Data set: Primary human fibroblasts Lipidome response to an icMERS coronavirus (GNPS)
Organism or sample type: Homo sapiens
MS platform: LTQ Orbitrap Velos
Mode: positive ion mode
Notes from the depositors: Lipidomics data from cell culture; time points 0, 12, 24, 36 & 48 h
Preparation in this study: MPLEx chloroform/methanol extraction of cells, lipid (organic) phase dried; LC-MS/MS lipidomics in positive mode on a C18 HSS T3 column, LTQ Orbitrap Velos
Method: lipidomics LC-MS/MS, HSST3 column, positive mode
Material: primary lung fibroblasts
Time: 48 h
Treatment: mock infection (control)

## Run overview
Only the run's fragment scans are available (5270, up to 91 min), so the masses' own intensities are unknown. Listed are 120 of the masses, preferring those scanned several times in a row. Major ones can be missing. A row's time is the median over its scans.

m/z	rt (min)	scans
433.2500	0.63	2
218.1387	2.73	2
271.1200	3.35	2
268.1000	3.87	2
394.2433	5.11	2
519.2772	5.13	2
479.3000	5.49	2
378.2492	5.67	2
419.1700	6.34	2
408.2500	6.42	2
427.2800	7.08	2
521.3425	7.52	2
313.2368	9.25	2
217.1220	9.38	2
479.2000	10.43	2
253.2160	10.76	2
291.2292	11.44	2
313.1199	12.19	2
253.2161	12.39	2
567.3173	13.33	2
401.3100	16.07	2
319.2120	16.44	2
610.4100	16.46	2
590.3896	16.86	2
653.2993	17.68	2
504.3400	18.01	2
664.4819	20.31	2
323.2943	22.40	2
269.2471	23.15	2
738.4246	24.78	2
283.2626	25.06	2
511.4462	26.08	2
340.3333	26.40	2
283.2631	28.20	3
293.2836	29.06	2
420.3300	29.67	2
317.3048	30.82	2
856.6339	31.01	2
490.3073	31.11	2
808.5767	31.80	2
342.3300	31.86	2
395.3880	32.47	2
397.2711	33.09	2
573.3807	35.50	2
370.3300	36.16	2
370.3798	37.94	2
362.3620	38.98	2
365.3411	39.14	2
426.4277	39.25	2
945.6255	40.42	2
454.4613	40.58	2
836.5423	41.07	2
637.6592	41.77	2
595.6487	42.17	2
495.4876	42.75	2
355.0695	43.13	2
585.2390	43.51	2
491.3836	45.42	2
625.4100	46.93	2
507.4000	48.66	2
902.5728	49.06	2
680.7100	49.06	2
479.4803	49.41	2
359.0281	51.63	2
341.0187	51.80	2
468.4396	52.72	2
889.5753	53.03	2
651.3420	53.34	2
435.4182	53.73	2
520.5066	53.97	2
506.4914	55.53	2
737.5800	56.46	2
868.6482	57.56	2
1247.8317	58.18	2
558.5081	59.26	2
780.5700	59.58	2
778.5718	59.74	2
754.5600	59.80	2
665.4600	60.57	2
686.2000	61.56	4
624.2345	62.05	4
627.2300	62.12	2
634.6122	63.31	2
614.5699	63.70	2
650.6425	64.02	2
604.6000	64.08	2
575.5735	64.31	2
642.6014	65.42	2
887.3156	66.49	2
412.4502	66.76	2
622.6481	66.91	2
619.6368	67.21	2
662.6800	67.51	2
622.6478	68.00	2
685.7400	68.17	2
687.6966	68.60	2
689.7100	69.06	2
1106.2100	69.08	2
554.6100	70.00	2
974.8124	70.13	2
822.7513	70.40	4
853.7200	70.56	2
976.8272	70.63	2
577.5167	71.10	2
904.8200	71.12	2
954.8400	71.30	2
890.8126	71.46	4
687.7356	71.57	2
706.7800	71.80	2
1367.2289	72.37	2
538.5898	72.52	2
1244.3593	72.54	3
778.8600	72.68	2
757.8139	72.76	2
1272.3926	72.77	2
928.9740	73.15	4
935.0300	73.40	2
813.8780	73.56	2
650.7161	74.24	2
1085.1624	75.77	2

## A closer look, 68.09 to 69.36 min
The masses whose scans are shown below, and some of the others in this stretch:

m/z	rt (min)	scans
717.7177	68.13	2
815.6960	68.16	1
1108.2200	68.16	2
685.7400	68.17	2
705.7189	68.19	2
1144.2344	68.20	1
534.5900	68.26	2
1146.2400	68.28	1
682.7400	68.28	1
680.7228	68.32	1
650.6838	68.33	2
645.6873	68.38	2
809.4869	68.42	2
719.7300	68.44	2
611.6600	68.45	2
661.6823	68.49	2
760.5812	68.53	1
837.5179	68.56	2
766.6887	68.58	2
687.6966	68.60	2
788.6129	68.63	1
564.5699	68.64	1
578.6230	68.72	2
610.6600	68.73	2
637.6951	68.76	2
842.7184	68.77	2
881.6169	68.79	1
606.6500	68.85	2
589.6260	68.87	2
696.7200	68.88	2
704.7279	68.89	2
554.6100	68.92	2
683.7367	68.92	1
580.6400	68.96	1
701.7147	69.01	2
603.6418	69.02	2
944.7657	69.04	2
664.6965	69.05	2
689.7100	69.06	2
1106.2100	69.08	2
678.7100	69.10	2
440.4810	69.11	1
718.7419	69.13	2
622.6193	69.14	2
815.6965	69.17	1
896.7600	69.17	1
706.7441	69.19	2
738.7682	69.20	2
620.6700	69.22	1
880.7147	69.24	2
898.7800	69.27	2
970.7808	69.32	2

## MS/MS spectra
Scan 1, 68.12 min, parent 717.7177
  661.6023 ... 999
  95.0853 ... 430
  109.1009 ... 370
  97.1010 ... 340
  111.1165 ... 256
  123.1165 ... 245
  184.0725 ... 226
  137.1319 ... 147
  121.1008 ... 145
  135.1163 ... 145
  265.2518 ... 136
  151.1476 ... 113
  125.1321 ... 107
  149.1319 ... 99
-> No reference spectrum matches. No confident formula. Low-mass fragments fit 151.1476 C11H19+, 149.1319 C11H17+, 137.1319 C10H17+, 135.1163 C10H15+, 125.1321 C9H17+, 123.1165 C9H15+, 121.1008 C9H13+, 111.1165 C8H15+, 109.1009 C8H13+, 97.1010 C7H13+, 95.0853 C7H11+.

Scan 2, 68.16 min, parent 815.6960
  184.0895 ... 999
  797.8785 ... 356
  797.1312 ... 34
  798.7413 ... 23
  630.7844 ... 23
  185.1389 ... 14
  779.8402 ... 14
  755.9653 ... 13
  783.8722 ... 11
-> A weak lead: SM 42:1;O2, C47H95N2O6P, [M+H]+.

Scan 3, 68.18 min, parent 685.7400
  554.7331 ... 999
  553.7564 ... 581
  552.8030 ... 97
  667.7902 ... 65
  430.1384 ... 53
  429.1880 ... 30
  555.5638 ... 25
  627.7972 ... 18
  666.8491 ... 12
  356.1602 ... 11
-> Reads as inorganic or metal-containing ion.

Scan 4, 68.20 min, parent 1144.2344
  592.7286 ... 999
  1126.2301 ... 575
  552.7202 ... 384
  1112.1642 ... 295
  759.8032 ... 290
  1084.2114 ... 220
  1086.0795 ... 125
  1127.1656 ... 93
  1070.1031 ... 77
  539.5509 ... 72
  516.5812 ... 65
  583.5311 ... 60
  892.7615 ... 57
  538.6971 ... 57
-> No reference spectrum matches. No confident formula. Mass differences fit H2O to 1126.2301, C2H4O2 to 1084.2114.

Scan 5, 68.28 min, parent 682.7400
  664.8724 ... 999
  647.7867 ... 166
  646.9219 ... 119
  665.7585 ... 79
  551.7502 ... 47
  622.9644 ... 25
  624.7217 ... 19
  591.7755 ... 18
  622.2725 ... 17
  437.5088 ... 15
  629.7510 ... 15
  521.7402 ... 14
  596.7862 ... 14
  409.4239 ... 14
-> Reads as inorganic or metal-containing ion. This scan alone may not settle the call.

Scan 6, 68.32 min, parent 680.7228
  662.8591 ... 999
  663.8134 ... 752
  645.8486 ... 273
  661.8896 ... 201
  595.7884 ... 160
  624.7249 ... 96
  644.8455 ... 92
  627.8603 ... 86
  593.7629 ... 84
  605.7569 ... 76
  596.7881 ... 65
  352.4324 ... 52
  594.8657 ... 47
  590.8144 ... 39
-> Reads as inorganic or metal-containing ion. This scan alone may not settle the call.

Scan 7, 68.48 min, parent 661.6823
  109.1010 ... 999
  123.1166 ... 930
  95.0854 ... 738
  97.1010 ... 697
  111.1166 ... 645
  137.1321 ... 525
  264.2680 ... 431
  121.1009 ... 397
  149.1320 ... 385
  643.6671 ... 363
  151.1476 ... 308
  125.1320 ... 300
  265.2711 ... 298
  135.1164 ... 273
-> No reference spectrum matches. Candidate ion formulas, none certain: C45H89O2+ 0.51. Top candidate: [M+H]+ of C45H88O2. Assuming C45H89O2+: fragments: 151.1476 C11H19+, 149.1320 C11H17+, 137.1321 C10H17+, 135.1164 C10H15+, 125.1320 C9H17+, 123.1166 C9H15+, 121.1009 C9H13+, 111.1166 C8H15+, 109.1010 C8H13+, 97.1010 C7H13+, 95.0854 C7H11+.

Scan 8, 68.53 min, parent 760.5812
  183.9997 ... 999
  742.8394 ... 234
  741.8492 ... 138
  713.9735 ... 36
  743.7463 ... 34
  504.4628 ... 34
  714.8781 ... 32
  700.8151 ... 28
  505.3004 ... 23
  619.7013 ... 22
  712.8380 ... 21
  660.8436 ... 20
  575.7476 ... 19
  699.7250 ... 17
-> A weak lead: PC 34:1, C42H82NO8P, [M+H]+.
Peaks: 183.9997 C3H7NO6P+

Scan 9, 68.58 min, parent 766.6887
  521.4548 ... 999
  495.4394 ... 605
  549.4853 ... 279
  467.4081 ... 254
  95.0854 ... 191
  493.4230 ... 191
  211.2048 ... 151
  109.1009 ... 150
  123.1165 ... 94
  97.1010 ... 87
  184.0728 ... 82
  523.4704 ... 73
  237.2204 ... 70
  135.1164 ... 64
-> Level 3: TG 44:1 | C47H88O6 | [M+NH4]+.
Peaks: 95.0854 C7H11+ | 97.1010 C7H13+ | 109.1009 C8H13+ | 123.1165 C9H15+ | 135.1164 C10H15+ | 211.2048 C14H27O+ | 237.2204 C16H29O+ | 467.4081 C29H55O4+ | 493.4230 C31H57O4+ | 495.4394 C31H59O4+ | 521.4548 C33H61O4+ | 523.4704 C33H63O4+ | 549.4853 C35H65O4+

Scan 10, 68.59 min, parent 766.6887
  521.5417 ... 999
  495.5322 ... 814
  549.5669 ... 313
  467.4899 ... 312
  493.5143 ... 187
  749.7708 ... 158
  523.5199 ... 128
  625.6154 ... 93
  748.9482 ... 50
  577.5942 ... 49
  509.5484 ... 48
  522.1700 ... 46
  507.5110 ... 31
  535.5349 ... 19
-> The ion is C47H92NO6+. This scan alone may not settle the call.

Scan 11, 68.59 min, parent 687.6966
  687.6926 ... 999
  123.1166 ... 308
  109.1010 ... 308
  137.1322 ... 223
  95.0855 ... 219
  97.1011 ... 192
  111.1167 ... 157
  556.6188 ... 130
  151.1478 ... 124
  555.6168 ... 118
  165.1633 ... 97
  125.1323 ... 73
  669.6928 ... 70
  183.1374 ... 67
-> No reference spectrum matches. Candidate ion formulas, none certain: C47H91O2+ 0.40. Low-mass fragments fit 165.1633 C12H21+, 151.1478 C11H19+, 137.1322 C10H17+, 125.1323 C9H17+, 123.1166 C9H15+, 111.1167 C8H15+, 109.1010 C8H13+, 97.1011 C7H13+, 95.0855 C7H11+.

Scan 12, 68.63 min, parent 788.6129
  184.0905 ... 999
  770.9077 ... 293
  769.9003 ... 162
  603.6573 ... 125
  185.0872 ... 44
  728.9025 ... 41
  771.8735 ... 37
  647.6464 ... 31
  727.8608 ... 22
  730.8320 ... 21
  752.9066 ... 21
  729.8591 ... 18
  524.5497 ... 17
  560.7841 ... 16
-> Tentative composition C44H87NO8P+. This scan alone may not settle the call. Much of the strong signal is not assigned to this ion.

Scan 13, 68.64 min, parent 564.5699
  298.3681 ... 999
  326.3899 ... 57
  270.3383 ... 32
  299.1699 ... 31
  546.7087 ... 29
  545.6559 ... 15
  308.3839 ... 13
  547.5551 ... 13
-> Tentative composition C37H74NO2+. This scan alone may not settle the call. Much of the strong signal is not assigned to this ion.

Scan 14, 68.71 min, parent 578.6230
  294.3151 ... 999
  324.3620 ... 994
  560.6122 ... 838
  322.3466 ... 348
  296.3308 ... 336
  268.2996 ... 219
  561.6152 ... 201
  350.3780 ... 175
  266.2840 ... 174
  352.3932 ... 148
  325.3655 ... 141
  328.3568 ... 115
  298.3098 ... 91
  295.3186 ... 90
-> C39H80NO+; most likely C39H79NO as [M+H]+. No structure assigned.
Peaks: 266.2840 C18H36N+ | 268.2996 C18H38N+ | 294.3151 C20H40N+ | 296.3308 C20H42N+ | 298.3098 C19H40NO+ | 322.3466 C22H44N+ | 324.3620 C22H46N+ | 328.3568 C21H46NO+ | 350.3780 C24H48N+ | 352.3932 C24H50N+ | 560.6122 C39H78N+ loss of H2O

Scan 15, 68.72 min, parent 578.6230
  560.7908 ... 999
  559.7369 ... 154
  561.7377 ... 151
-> The ion is C39H80NO+. This scan alone may not settle the call.

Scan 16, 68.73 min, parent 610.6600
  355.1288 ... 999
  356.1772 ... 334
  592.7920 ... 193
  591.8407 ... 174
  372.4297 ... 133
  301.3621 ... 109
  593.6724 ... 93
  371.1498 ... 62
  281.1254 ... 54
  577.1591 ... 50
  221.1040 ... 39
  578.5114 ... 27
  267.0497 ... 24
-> Reads as siloxane background ion. This scan alone may not settle the call.

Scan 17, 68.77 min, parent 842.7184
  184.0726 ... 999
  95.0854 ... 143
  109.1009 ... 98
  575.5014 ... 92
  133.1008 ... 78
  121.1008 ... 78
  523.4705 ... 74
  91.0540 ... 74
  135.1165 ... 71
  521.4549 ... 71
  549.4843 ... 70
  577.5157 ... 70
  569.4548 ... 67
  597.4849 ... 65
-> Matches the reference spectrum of TG 50:5: C53H92O6, ion [M+NH4]+. (triacylglycerol).
Peaks: 91.0540 C7H7+ | 95.0854 C7H11+ | 109.1009 C8H13+ | 121.1008 C9H13+ | 133.1008 C10H13+ | 135.1165 C10H15+ | 521.4549 C33H61O4+ | 549.4843 C35H65O4+ | 569.4548 C37H61O4+ | 575.5014 C37H67O4+ | 597.4849 C39H65O4+

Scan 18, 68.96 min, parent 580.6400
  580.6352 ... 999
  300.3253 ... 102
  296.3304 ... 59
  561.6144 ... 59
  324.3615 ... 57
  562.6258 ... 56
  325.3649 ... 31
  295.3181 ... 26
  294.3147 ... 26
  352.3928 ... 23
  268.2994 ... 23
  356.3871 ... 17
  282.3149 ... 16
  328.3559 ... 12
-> C39H82NO+; most likely C39H81NO as [M+H]+. No structure assigned.
Peaks: 268.2994 C18H38N+ | 282.3149 C19H40N+ | 294.3147 C20H40N+ | 296.3304 C20H42N+ | 300.3253 C19H42NO+ | 324.3615 C22H46N+ | 328.3559 C21H46NO+ | 352.3928 C24H50N+ | 356.3871 C23H50NO+ | 562.6258 C39H80N+ loss of H2O | 580.6352 C39H82NO+ (precursor)

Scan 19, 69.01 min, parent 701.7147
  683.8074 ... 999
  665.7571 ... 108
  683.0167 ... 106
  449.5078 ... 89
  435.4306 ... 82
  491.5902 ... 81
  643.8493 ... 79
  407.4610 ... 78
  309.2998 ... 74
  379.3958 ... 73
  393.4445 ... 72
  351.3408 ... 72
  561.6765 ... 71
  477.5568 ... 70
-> Tentative composition C48H93O2+. Another ion of the same compound would help confirm this.

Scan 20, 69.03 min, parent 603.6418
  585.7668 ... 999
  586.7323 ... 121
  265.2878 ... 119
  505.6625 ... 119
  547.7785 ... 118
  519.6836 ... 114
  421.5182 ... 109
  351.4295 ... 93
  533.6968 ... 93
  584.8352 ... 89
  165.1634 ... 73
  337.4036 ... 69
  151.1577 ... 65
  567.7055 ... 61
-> Tentative composition C42H83O+. This scan alone may not settle the call.

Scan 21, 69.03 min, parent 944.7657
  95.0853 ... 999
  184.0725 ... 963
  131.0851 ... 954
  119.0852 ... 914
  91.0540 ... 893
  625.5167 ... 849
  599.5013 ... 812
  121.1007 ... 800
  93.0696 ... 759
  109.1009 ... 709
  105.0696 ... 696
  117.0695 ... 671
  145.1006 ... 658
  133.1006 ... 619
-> [M+NH4]+ of TG 58:10, C61H98O6 (rule-based lipid annotation). Only the total of carbons and double bonds is known.
Peaks: 91.0540 C7H7+ | 93.0696 C7H9+ | 95.0853 C7H11+ | 105.0696 C8H9+ | 109.1009 C8H13+ | 117.0695 C9H9+ | 119.0852 C9H11+ | 121.1007 C9H13+ | 131.0851 C10H11+ | 133.1006 C10H13+ | 145.1006 C11H13+ | 599.5013 C39H67O4+ | 625.5167 C41H69O4+

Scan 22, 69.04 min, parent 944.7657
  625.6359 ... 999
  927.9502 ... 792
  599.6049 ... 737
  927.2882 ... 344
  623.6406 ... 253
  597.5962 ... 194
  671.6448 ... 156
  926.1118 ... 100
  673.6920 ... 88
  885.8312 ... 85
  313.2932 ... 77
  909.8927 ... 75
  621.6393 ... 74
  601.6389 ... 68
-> Tentative composition C61H102NO6+.

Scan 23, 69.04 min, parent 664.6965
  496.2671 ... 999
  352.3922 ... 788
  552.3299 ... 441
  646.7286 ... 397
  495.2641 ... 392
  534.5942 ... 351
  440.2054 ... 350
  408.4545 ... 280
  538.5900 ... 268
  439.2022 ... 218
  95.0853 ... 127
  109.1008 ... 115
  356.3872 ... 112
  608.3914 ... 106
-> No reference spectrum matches. No confident formula. Low-mass fragments fit 109.1008 C8H13+, 95.0853 C7H11+.

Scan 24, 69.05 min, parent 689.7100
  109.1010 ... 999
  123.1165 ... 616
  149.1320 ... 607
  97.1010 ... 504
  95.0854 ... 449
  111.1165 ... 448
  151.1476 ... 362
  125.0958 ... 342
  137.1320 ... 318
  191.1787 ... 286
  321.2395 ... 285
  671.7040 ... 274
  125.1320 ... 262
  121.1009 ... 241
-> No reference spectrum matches. Candidate ion formulas, none certain: C47H93O2+ 0.41. Low-mass fragments fit 151.1476 C11H19+, 149.1320 C11H17+, 137.1320 C10H17+, 125.1320 C9H17+, 123.1165 C9H15+, 121.1009 C9H13+, 111.1165 C8H15+, 109.1010 C8H13+, 97.1010 C7H13+, 95.0854 C7H11+.

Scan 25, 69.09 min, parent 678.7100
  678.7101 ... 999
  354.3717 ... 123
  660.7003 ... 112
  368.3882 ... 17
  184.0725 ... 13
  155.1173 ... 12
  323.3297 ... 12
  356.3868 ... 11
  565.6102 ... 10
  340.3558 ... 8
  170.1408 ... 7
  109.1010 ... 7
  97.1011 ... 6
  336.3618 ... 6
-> The ion is C45H92NO2+.
Peaks: 97.1011 C7H13+ | 109.1010 C8H13+ | 323.3297 C22H43O+ | 336.3618 C23H46N+ | 340.3558 C22H46NO+ | 354.3717 C23H48NO+ | 356.3868 C23H50NO+ | 368.3882 C24H50NO+ | 660.7003 C45H90NO+ loss of H2O | 678.7101 C45H92NO2+ (precursor)

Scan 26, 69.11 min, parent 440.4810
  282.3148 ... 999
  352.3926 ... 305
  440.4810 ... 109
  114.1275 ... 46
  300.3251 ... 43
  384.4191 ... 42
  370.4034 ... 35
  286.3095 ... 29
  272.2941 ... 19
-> The ion is C29H62NO+.
Peaks: 114.1275 C7H16N+ | 282.3148 C19H40N+ loss of C10H22O | 300.3251 C19H42NO+ loss of C10H20 | 352.3926 C24H50N+ loss of C5H12O | 384.4191 C25H54NO+ loss of C4H8 | 440.4810 C29H62NO+ (precursor)

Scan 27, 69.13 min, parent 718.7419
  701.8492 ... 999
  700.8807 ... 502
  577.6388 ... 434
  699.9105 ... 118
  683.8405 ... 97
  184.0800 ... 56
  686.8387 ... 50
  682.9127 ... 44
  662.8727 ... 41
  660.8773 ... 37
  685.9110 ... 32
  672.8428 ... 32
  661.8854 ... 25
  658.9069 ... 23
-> Tentative composition C48H96NO2+. This scan alone may not settle the call. Much of the strong signal is not assigned to this ion.

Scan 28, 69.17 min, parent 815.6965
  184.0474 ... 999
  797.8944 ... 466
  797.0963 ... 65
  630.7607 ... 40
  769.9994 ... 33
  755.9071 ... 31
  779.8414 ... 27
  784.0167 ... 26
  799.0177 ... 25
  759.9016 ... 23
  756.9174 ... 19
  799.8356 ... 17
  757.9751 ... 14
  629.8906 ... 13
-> Tentative composition C47H96N2O6P+. This scan alone may not settle the call.

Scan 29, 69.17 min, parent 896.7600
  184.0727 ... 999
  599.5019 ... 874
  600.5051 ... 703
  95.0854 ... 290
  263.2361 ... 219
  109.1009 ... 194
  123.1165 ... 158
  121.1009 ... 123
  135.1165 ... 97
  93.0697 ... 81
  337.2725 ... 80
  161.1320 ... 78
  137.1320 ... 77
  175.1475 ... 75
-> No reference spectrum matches. No confident formula. Low-mass fragments fit 161.1320 C12H17+, 137.1320 C10H17+, 135.1165 C10H15+, 123.1165 C9H15+, 121.1009 C9H13+, 109.1009 C8H13+, 95.0854 C7H11+, 93.0697 C7H9+.

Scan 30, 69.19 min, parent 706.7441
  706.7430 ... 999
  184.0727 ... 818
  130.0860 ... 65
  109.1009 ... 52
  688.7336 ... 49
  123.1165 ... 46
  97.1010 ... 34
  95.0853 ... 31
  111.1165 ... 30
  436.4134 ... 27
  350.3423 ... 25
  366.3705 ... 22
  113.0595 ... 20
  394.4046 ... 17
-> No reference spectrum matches. No confident formula. Low-mass fragments fit 123.1165 C9H15+, 109.1009 C8H13+.

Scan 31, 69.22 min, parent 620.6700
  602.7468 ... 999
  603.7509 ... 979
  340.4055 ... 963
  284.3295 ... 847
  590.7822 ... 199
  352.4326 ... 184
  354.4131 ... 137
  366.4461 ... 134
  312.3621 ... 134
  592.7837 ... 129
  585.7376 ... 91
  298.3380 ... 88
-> Tentative composition C42H86NO+. Another ion of the same compound would help confirm this.

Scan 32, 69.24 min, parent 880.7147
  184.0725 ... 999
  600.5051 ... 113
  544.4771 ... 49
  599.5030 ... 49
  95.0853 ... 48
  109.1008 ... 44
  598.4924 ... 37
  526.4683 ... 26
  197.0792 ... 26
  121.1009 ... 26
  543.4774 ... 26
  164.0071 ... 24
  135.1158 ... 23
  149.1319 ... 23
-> ether phosphatidylcholine; PC O-44:4; C52H98NO7P; [M+H]+. Only the total of carbons and double bonds is known.
Peaks: 95.0853 C7H11+ | 109.1008 C8H13+ | 184.0725 C5H15NO4P+ | 599.5030 C39H67O4+ | 600.5051 C35H71NO4P+

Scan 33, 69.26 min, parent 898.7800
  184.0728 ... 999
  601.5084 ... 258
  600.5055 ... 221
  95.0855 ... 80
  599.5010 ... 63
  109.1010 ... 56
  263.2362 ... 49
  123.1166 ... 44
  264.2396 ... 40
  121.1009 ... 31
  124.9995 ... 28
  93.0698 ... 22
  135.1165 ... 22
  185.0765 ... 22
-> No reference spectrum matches. No confident formula. Low-mass fragments fit 109.1010 C8H13+, 95.0855 C7H11+.

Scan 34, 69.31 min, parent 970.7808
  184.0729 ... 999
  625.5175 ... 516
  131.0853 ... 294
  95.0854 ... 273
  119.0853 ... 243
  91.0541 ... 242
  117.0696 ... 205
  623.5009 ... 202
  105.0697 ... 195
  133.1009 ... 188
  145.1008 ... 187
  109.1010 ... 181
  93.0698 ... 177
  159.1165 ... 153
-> [M+NH4]+ of TG 60:11, C63H100O6 (rule-based lipid annotation). Sum composition; the individual chains are not resolved.
Peaks: 91.0541 C7H7+ | 93.0698 C7H9+ | 95.0854 C7H11+ | 105.0697 C8H9+ | 109.1010 C8H13+ | 117.0696 C9H9+ | 119.0853 C9H11+ | 131.0853 C10H11+ | 133.1009 C10H13+ | 145.1008 C11H13+ | 159.1165 C12H15+ | 623.5009 C41H67O4+ | 625.5175 C41H69O4+

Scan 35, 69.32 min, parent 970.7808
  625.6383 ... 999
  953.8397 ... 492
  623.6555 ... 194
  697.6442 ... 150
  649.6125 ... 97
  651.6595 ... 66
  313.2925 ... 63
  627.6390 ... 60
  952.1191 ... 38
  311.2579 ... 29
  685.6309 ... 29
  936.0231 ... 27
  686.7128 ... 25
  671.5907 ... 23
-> Tentative composition C63H104NO6+. This scan alone may not settle the call.
Peaks: 627.6390 C44H83O+ | 649.6125 C42H81O4+ | 651.6595 C43H87O3+ | 697.6442 C47H85O3+

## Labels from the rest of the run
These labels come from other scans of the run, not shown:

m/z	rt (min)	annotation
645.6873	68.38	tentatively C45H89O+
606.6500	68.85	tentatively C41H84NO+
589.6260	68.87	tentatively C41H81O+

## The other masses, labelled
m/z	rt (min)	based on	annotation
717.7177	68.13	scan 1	no label
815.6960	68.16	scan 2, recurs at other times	tentatively SM 42:1;O2, C47H95N2O6P [M+H]+ (perhaps background, or a peak's tail)
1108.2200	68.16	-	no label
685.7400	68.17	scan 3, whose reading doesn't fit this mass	no label
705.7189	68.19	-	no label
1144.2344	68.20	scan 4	no label
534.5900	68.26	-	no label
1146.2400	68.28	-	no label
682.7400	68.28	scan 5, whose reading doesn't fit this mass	no label
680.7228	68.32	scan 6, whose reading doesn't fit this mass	no label
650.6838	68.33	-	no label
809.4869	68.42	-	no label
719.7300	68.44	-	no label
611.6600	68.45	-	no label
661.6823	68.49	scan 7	no label
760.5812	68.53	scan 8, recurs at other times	tentatively PC 34:1, C42H82NO8P [M+H]+ (perhaps background, or a peak's tail)
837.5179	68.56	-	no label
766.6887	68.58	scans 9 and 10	TG 44:1, C47H88O6 [M+NH4]+
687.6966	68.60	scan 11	no label
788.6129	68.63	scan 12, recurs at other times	tentatively C44H87NO8P+ (the spectrum may be mixed) (perhaps background, or a peak's tail)
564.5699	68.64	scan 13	tentatively C37H74NO2+ (the spectrum may be mixed)
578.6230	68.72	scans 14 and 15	probably C39H79NO [M+H]+
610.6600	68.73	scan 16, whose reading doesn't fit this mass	no label
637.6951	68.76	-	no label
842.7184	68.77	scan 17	putatively TG 50:5, C53H92O6 [M+NH4]+
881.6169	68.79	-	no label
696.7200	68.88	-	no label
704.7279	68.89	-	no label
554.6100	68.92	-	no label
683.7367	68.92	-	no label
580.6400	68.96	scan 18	probably C39H81NO [M+H]+
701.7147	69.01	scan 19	tentatively C48H93O2+
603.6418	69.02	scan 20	tentatively C42H83O+
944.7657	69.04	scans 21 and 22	TG 58:10, C61H98O6 [M+NH4]+
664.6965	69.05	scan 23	no label
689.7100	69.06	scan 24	no label
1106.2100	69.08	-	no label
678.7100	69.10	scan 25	C45H92NO2+
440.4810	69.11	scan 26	C29H62NO+
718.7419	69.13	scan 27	tentatively C48H96NO2+ (the spectrum may be mixed)
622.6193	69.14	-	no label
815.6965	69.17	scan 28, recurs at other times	tentatively C47H96N2O6P+ (perhaps background, or a peak's tail)
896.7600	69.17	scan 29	no label
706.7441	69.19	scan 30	no label
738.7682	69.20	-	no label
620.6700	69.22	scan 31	tentatively C42H86NO+
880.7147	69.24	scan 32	PC O-44:4, C52H98NO7P [M+H]+
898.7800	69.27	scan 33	no label
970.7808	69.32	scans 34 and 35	TG 60:11, C63H100O6 [M+NH4]+